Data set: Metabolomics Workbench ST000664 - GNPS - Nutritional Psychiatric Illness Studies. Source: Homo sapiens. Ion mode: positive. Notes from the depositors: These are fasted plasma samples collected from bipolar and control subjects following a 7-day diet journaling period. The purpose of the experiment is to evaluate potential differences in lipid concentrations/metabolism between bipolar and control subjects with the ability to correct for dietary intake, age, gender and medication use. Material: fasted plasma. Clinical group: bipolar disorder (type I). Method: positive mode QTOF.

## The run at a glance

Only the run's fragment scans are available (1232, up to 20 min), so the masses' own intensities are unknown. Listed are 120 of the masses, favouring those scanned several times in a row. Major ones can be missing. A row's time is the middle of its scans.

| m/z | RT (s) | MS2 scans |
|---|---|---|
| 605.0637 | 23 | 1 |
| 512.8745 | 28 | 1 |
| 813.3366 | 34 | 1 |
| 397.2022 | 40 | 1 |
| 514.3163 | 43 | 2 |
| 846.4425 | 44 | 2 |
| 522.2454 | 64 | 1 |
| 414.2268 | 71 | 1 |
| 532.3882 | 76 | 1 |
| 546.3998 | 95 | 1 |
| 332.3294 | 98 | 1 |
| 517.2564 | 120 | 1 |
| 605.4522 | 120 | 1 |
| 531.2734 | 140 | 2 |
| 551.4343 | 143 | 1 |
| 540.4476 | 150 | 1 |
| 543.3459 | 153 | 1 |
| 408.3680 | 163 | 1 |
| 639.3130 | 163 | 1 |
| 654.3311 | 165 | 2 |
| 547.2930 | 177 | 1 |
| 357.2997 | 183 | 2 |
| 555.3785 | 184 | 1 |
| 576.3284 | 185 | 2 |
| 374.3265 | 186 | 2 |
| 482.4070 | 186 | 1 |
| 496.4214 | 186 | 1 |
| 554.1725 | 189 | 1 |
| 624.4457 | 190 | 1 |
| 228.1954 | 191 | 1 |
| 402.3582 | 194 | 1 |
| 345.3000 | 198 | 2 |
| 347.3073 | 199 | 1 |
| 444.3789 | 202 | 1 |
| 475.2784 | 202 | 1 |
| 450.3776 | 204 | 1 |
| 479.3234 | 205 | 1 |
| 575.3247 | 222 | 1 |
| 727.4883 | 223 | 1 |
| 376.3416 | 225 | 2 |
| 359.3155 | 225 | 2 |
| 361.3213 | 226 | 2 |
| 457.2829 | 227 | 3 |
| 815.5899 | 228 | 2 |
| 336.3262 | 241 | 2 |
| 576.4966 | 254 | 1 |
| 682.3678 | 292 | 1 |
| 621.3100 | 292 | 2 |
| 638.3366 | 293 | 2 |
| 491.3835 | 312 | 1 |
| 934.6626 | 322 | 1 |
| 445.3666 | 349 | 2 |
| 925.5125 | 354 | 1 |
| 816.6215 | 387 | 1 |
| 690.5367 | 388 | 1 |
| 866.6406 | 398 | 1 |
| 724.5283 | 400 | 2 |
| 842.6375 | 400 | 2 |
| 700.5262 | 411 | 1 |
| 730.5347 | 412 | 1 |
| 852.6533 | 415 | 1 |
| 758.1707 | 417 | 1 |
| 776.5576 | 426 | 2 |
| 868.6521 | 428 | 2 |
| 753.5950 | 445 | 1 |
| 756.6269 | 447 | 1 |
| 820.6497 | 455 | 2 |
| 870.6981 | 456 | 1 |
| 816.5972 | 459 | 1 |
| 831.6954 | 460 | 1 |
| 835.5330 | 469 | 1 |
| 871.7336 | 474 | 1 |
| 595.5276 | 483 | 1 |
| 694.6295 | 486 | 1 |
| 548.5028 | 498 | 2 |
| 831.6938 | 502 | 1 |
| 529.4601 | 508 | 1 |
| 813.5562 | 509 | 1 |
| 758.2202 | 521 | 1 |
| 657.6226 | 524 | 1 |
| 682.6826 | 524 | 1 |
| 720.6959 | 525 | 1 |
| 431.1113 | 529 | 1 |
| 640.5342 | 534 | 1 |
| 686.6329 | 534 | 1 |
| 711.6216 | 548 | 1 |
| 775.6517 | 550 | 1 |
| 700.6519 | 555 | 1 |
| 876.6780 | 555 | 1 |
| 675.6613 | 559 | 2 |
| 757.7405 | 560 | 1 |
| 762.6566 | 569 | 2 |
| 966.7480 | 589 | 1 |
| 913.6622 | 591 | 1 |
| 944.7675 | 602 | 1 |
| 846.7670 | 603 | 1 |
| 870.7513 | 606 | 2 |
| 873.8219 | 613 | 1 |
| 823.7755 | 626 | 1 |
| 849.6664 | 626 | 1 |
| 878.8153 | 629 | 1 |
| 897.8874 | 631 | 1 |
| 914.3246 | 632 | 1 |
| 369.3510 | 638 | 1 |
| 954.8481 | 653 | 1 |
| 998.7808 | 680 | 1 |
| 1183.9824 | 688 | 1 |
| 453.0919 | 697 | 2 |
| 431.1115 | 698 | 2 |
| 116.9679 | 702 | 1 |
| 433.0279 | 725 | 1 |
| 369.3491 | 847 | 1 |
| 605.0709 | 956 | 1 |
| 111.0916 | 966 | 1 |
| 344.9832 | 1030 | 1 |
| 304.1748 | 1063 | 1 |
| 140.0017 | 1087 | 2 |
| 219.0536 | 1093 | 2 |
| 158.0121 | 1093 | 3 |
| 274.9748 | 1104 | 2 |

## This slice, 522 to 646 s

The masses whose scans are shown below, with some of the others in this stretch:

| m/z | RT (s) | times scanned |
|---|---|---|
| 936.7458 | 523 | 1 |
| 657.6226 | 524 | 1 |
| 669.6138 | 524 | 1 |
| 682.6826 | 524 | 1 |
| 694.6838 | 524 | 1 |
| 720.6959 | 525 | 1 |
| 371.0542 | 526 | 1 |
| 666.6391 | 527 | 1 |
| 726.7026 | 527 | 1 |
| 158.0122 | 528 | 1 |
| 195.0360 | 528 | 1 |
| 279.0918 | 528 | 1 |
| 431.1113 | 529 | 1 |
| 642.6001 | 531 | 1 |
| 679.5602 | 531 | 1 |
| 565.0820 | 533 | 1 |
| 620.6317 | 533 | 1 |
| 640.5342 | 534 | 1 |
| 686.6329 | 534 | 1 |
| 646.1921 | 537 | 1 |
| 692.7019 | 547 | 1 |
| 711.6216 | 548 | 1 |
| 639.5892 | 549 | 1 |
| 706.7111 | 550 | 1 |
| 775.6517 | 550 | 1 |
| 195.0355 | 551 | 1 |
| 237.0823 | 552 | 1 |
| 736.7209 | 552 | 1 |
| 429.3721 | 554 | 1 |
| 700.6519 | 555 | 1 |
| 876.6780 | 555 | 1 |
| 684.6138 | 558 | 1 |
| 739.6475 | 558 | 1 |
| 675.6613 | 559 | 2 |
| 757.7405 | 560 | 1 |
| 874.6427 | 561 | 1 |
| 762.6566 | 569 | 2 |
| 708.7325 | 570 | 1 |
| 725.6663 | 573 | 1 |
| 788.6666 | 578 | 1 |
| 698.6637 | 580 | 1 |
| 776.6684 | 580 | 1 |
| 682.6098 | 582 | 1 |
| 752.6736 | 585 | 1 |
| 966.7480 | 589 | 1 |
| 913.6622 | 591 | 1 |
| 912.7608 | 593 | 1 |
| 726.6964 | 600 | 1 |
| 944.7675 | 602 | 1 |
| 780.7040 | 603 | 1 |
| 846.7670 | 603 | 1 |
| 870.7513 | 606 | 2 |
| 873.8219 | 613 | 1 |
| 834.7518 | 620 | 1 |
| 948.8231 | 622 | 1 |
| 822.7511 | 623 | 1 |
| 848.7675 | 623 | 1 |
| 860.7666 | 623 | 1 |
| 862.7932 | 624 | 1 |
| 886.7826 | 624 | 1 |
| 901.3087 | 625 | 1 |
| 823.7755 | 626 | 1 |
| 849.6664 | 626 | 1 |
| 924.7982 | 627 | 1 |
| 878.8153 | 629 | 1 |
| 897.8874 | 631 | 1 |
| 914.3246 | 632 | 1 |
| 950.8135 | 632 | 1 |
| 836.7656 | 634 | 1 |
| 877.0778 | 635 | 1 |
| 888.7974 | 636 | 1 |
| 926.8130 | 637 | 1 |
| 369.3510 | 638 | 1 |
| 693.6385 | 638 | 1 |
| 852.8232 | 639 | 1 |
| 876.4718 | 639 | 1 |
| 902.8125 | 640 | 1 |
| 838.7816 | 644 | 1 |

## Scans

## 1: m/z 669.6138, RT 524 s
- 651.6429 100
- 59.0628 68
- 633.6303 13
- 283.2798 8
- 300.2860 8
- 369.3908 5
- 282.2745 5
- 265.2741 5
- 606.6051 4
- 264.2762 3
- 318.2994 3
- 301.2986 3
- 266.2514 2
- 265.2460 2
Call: Ion formula probably C40H81N2O5+. Another ion of the same compound would help confirm this.

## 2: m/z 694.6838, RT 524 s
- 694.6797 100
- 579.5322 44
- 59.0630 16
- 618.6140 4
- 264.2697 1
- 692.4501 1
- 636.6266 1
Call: Reads as inorganic or metal-containing ion. Estimated probability 0.80.

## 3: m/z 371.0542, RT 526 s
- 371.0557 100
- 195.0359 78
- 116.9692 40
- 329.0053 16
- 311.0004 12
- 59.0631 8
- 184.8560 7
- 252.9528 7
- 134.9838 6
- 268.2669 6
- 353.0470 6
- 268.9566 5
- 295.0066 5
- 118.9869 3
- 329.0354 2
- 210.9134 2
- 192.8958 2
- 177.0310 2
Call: Reads as metal adduct ion. This scan alone may not settle the call. Estimated probability 0.75.

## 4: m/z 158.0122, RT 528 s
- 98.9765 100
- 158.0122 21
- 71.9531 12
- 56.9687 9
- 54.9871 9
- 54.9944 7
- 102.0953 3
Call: Reads as inorganic or metal-containing ion. Estimated probability 0.80.

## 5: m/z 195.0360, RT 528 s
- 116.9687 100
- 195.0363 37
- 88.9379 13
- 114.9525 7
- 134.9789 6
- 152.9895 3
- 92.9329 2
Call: Reads as inorganic or metal-containing ion. Estimated probability 0.80.

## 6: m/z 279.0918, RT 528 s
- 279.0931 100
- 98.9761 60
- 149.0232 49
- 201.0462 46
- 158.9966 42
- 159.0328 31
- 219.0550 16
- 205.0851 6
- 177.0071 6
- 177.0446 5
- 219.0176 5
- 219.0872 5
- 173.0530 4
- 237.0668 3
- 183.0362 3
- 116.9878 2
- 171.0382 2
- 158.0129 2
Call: The ion is C18H16OP+. Some main peaks are unassigned, so the spectrum may be mixed.

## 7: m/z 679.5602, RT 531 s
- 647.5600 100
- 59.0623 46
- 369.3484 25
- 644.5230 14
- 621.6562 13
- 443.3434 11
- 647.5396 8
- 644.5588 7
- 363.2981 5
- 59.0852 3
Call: Ion formula probably C45H75O4+. This scan alone may not settle the call.

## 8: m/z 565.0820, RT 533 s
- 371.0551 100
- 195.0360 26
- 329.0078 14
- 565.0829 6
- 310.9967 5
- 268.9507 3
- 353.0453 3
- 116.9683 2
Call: Candidate ion formulas, none certain: C27H22N2O8PS+ 0.13.

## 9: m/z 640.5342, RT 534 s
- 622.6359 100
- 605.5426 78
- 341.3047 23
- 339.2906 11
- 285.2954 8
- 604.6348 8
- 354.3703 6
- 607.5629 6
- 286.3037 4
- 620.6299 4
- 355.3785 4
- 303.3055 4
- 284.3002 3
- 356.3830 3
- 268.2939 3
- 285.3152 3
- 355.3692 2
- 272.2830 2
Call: Reads as inorganic or metal-containing ion. This scan alone may not settle the call. Estimated probability 0.78.

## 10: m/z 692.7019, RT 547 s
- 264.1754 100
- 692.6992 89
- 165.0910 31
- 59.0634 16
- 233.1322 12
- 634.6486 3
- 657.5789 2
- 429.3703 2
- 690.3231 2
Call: Candidate ion formulas, none certain: C44H90N3O2+ 0.10.

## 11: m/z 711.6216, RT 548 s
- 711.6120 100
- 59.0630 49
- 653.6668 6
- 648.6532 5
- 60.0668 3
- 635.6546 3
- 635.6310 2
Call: Ion formula probably C42H83N2O6+. Another ion of the same compound would help confirm this.

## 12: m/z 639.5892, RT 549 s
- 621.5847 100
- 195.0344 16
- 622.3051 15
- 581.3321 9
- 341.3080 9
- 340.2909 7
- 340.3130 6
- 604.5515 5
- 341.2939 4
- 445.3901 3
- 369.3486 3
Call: Ion formula probably C40H79O5+.
Annotated peaks:
  621.5847 C40H77O4+ loss of H2O
  341.3080 C21H41O3+

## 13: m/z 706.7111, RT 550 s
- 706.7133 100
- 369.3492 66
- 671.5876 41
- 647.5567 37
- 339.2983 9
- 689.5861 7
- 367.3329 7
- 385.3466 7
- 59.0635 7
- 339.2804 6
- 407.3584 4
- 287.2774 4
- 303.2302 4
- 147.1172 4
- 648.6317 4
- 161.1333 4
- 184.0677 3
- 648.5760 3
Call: Fragments with one fitting formula: 161.1333 C12H17+, 147.1172 C11H15+.

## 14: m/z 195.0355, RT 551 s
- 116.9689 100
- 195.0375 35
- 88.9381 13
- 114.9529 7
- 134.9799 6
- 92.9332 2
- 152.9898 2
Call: Reads as inorganic or metal-containing ion. Estimated probability 0.80.

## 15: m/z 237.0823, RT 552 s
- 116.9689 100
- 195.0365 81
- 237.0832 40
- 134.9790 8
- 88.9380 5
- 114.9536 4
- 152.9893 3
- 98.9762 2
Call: Reads as inorganic or metal-containing ion. Estimated probability 0.93.

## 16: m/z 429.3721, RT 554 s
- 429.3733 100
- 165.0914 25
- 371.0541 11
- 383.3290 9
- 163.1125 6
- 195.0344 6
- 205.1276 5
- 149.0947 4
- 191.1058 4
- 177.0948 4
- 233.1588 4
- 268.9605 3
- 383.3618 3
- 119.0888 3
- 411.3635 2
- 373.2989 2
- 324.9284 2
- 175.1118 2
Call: Ion C29H49O2+, likely [M+H]+ of C29H48O2; structure open. This scan alone may not settle the call. Estimated probability 0.77.
Candidates for C29H48O2 [M+H]+, with the chance of each:
  Cc1c(C)c2c(c(C)c1O)CCC(C)(C=CCC(C)CCCC(C)CCCC(C)C)O2, p=0.23
  C=C(C)C(CCC(C)CCCC(C)C)CCC1(C)CCc2c(C)c(O)c(C)c(C)c2O1, p=0.03
  other, p=0.74
Annotated peaks:
  429.3733 C29H49O2+ precursor
  411.3635 C29H47O+ loss of H2O
  383.3290 C27H43O+ loss of C2H6O
  191.1058 C12H15O2+
  175.1118 C12H15O+
  165.0914 C10H13O2+
  163.1125 C11H15O+

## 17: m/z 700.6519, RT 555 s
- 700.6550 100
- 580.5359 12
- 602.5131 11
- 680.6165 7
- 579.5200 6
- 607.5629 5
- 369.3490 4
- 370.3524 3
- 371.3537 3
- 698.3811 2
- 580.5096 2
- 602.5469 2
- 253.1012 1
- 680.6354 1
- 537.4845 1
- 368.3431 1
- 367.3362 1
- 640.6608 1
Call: Ion formula probably C44H87NNaO3+. Another ion of the same compound would help confirm this.

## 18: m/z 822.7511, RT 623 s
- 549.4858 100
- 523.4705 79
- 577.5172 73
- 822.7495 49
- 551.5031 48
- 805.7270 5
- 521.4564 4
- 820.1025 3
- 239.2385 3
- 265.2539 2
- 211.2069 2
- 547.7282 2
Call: triacylglycerol; TG 48:1; C51H96O6; [M+NH4]+.
Annotated peaks:
  822.7495 C51H100NO6+ precursor
  805.7270 C51H97O6+ loss of NH3
  577.5172 C37H69O4+
  551.5031 C35H67O4+
  549.4858 C35H65O4+
  523.4705 C33H63O4+
  521.4564 C33H61O4+

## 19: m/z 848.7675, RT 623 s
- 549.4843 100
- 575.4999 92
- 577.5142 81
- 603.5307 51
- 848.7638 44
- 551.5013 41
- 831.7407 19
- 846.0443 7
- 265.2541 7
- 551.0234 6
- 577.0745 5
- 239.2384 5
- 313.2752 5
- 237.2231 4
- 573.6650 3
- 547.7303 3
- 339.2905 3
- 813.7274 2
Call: [M+NH4]+ of TG 50:2, C53H98O6 (rule-based lipid annotation).
Annotated peaks:
  848.7638 C53H102NO6+ precursor
  831.7407 C53H99O6+ loss of NH3
  551.5013 C35H67O4+
  313.2752 C19H37O3+
  265.2541 C18H33O+
  239.2384 C16H31O+
  237.2231 C16H29O+

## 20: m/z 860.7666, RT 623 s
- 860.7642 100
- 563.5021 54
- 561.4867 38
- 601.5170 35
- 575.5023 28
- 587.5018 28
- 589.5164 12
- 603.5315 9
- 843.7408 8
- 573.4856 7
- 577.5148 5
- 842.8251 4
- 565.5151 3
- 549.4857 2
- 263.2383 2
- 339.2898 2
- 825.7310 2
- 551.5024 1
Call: [M+NH4]+ of TG 51:3, C54H98O6 (rule-based lipid annotation). Sum composition; the individual chains are not resolved.
Annotated peaks:
  860.7642 C54H102NO6+ precursor
  843.7408 C54H99O6+ loss of NH3
  603.5315 C39H71O4+
  601.5170 C39H69O4+
  589.5164 C38H69O4+
  587.5018 C38H67O4+
  575.5023 C37H67O4+
  573.4856 C37H65O4+
  563.5021 C36H67O4+
  561.4867 C36H65O4+
  549.4857 C35H65O4+

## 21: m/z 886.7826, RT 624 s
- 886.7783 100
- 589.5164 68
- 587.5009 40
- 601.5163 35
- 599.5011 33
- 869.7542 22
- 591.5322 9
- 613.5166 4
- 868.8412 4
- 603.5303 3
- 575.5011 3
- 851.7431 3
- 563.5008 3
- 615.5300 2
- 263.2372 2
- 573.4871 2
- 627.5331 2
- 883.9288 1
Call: Precursor ion composition C56H104NO6+; no structure assigned.
Annotated peaks:
  886.7783 C56H104NO6+ precursor
  613.5166 C40H69O4+
  601.5163 C39H69O4+
  599.5011 C39H67O4+
  591.5322 C38H71O4+
  589.5164 C38H69O4+
  587.5009 C38H67O4+
  575.5011 C37H67O4+

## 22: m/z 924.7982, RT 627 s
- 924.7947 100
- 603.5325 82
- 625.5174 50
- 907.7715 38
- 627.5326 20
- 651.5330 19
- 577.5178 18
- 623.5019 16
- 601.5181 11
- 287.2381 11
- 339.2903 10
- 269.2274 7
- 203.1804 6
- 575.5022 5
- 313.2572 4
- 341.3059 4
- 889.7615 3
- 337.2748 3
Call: [M+NH4]+ of TG 56:6, C59H102O6 (rule-based lipid annotation).
Annotated peaks:
  924.7947 C59H106NO6+ precursor
  907.7715 C59H103O6+ loss of NH3
  889.7615 C59H101O5+ loss of H2O + NH3
  651.5330 C43H71O4+
  627.5326 C41H71O4+
  625.5174 C41H69O4+
  623.5019 C41H67O4+
  603.5325 C39H71O4+
  601.5181 C39H69O4+
  577.5178 C37H69O4+
  575.5022 C37H67O4+
  341.3059 C21H41O3+
  339.2903 C21H39O3+
  287.2381 C20H31O+
  269.2274 C20H29+
  203.1804 C15H23+

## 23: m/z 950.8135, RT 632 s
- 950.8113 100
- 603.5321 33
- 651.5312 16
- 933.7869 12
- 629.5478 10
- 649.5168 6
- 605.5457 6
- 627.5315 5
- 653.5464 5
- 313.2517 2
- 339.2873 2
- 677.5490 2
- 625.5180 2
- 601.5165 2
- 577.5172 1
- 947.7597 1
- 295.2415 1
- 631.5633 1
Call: triacylglycerol; TG 58:7; C61H104O6; [M+NH4]+.
Annotated peaks:
  950.8113 C61H108NO6+ precursor
  933.7869 C61H105O6+ loss of NH3
  677.5490 C45H73O4+
  651.5312 C43H71O4+
  649.5168 C43H69O4+
  629.5478 C41H73O4+
  627.5315 C41H71O4+
  625.5180 C41H69O4+
  603.5321 C39H71O4+
  601.5165 C39H69O4+
  577.5172 C37H69O4+
  313.2517 C22H33O+

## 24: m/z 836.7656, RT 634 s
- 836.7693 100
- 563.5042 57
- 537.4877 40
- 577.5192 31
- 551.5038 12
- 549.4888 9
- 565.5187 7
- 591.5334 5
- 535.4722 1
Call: Lipid: TG 49:1 (C52H98O6, [M+NH4]+).
Annotated peaks:
  836.7693 C52H102NO6+ precursor
  591.5334 C38H71O4+
  577.5192 C37H69O4+
  565.5187 C36H69O4+
  563.5042 C36H67O4+
  551.5038 C35H67O4+
  549.4888 C35H65O4+
  537.4877 C34H65O4+

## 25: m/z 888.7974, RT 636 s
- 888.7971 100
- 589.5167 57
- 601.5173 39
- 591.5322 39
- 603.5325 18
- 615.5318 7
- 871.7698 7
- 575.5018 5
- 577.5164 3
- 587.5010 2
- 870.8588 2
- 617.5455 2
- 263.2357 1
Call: Lipid: TG 53:3 (C56H102O6, [M+NH4]+).
Annotated peaks:
  888.7971 C56H106NO6+ precursor
  615.5318 C40H71O4+
  603.5325 C39H71O4+
  601.5173 C39H69O4+
  591.5322 C38H71O4+
  589.5167 C38H69O4+
  587.5010 C38H67O4+
  577.5164 C37H69O4+
  575.5018 C37H67O4+

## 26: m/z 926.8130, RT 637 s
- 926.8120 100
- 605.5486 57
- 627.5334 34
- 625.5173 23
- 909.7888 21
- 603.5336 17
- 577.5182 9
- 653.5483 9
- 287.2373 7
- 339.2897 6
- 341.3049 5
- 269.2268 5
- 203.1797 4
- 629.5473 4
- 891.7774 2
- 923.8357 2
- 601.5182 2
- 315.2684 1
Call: Lipid: TG 56:5 (C59H104O6, [M+NH4]+).
Annotated peaks:
  926.8120 C59H108NO6+ precursor
  909.7888 C59H105O6+ loss of NH3
  653.5483 C43H73O4+
  629.5473 C41H73O4+
  627.5334 C41H71O4+
  625.5173 C41H69O4+
  605.5486 C39H73O4+
  603.5336 C39H71O4+
  577.5182 C37H69O4+
  341.3049 C21H41O3+
  339.2897 C21H39O3+
  287.2373 C20H31O+
  269.2268 C20H29+
  203.1797 C15H23+

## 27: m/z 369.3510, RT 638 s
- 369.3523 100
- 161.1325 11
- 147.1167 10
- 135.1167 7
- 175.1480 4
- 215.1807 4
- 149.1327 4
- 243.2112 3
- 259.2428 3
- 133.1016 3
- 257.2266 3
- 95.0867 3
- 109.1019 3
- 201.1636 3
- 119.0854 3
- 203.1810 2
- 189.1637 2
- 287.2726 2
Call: The ion is C27H45+. Estimated probability 1.00. Class: Steroids and steroid derivatives.
Annotated peaks:
  369.3523 C27H45+ precursor
  287.2726 C21H35+ loss of C6H10
  259.2428 C19H31+
  257.2266 C19H29+
  243.2112 C18H27+
  215.1807 C16H23+
  203.1810 C15H23+
  201.1636 C15H21+
  189.1637 C14H21+
  175.1480 C13H19+
  161.1325 C12H17+
  149.1327 C11H17+
  147.1167 C11H15+
  135.1167 C10H15+
  133.1016 C10H13+
  119.0854 C9H11+
  109.1019 C8H13+
  95.0867 C7H11+

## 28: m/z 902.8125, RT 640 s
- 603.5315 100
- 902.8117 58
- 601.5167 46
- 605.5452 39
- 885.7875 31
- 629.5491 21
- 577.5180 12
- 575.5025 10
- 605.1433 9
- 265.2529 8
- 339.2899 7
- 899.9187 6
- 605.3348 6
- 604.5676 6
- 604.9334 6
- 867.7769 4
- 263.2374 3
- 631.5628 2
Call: Level 3: TG 54:3 | C57H104O6 | [M+NH4]+. Sum composition; the individual chains are not resolved.
Annotated peaks:
  902.8117 C57H108NO6+ precursor
  885.7875 C57H105O6+ loss of NH3
  867.7769 C57H103O5+ loss of H2O + NH3
  629.5491 C41H73O4+
  604.5676 C39H74NO3+
  603.5315 C39H71O4+
  601.5167 C39H69O4+
  577.5180 C37H69O4+
  575.5025 C37H67O4+
  339.2899 C21H39O3+
  265.2529 C18H33O+

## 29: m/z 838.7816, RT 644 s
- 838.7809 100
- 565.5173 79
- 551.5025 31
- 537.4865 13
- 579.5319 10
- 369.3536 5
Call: triacylglycerol; TG 49:0; C52H100O6; [M+NH4]+.
Annotated peaks:
  838.7809 C52H104NO6+ precursor
  579.5319 C37H71O4+
  565.5173 C36H69O4+
  551.5025 C35H67O4+
  537.4865 C34H65O4+
  369.3536 C27H45+

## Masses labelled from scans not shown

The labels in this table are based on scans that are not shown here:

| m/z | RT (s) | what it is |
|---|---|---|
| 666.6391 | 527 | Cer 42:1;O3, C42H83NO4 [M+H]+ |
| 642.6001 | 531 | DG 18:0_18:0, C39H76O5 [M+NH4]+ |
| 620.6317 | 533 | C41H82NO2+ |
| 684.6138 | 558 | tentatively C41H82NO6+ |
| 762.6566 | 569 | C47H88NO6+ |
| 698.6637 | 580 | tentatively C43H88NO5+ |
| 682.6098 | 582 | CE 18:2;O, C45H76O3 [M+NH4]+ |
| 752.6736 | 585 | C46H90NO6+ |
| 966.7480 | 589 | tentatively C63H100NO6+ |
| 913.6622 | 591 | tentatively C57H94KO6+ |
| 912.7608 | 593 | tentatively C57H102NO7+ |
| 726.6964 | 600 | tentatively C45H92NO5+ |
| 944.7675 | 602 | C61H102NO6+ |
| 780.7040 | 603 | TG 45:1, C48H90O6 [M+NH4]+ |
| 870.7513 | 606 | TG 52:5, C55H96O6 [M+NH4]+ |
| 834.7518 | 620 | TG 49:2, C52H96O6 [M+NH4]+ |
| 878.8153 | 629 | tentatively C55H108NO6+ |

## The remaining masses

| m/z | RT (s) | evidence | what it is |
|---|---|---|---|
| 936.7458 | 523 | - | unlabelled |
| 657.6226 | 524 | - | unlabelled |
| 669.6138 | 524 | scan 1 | tentatively C40H81N2O5+ |
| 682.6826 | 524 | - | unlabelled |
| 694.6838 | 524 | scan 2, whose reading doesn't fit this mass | unlabelled |
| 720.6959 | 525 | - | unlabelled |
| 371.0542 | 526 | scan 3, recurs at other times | probably a metal adduct ion (perhaps background, or a peak's tail) |
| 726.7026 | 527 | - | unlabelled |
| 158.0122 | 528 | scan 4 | probably an inorganic or metal-containing ion |
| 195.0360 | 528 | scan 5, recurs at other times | probably an inorganic or metal-containing ion (perhaps background, or a peak's tail) |
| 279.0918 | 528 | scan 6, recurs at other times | probably C18H16OP+ (the spectrum may be mixed) (perhaps background, or a peak's tail) |
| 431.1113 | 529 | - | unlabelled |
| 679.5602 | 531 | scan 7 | tentatively C45H75O4+ |
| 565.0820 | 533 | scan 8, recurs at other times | unlabelled (perhaps background, or a peak's tail) |
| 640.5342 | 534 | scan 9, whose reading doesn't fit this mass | unlabelled |
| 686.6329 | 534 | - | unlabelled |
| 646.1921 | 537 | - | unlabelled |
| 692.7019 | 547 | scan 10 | unlabelled |
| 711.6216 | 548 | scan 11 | tentatively C42H83N2O6+ |
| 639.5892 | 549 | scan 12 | tentatively C40H79O5+ |
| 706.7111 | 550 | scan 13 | unlabelled |
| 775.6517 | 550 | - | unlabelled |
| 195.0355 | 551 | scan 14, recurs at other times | probably an inorganic or metal-containing ion (perhaps background, or a peak's tail) |
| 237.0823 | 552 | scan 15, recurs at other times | probably an inorganic or metal-containing ion (perhaps background, or a peak's tail) |
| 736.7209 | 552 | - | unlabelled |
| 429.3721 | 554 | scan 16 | probably C29H48O2 [M+H]+ |
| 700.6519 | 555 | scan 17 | tentatively C44H87NNaO3+ |
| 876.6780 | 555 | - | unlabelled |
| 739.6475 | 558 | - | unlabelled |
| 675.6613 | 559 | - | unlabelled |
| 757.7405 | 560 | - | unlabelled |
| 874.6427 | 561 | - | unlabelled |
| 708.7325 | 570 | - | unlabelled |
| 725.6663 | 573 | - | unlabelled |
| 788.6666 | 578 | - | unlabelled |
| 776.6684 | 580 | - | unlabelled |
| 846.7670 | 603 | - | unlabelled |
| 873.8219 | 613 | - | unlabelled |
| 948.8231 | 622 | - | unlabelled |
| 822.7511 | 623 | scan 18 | TG 48:1, C51H96O6 [M+NH4]+ |
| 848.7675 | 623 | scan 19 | TG 50:2, C53H98O6 [M+NH4]+ |
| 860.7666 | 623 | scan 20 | TG 51:3, C54H98O6 [M+NH4]+ |
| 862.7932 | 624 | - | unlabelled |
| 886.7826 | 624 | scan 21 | C56H104NO6+ |
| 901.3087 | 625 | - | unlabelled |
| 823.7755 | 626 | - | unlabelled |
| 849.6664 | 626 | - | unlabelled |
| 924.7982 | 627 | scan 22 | TG 56:6, C59H102O6 [M+NH4]+ |
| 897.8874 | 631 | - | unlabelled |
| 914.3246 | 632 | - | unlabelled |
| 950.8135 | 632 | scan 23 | TG 58:7, C61H104O6 [M+NH4]+ |
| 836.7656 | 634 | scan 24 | TG 49:1, C52H98O6 [M+NH4]+ |
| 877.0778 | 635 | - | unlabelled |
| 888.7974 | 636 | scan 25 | TG 53:3, C56H102O6 [M+NH4]+ |
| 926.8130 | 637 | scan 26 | TG 56:5, C59H104O6 [M+NH4]+ |
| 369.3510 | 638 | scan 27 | C27H45+ |
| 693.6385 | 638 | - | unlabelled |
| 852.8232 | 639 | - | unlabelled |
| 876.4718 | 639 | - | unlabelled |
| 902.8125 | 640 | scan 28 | TG 54:3, C57H104O6 [M+NH4]+ |
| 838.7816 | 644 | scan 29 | TG 49:0, C52H100O6 [M+NH4]+ |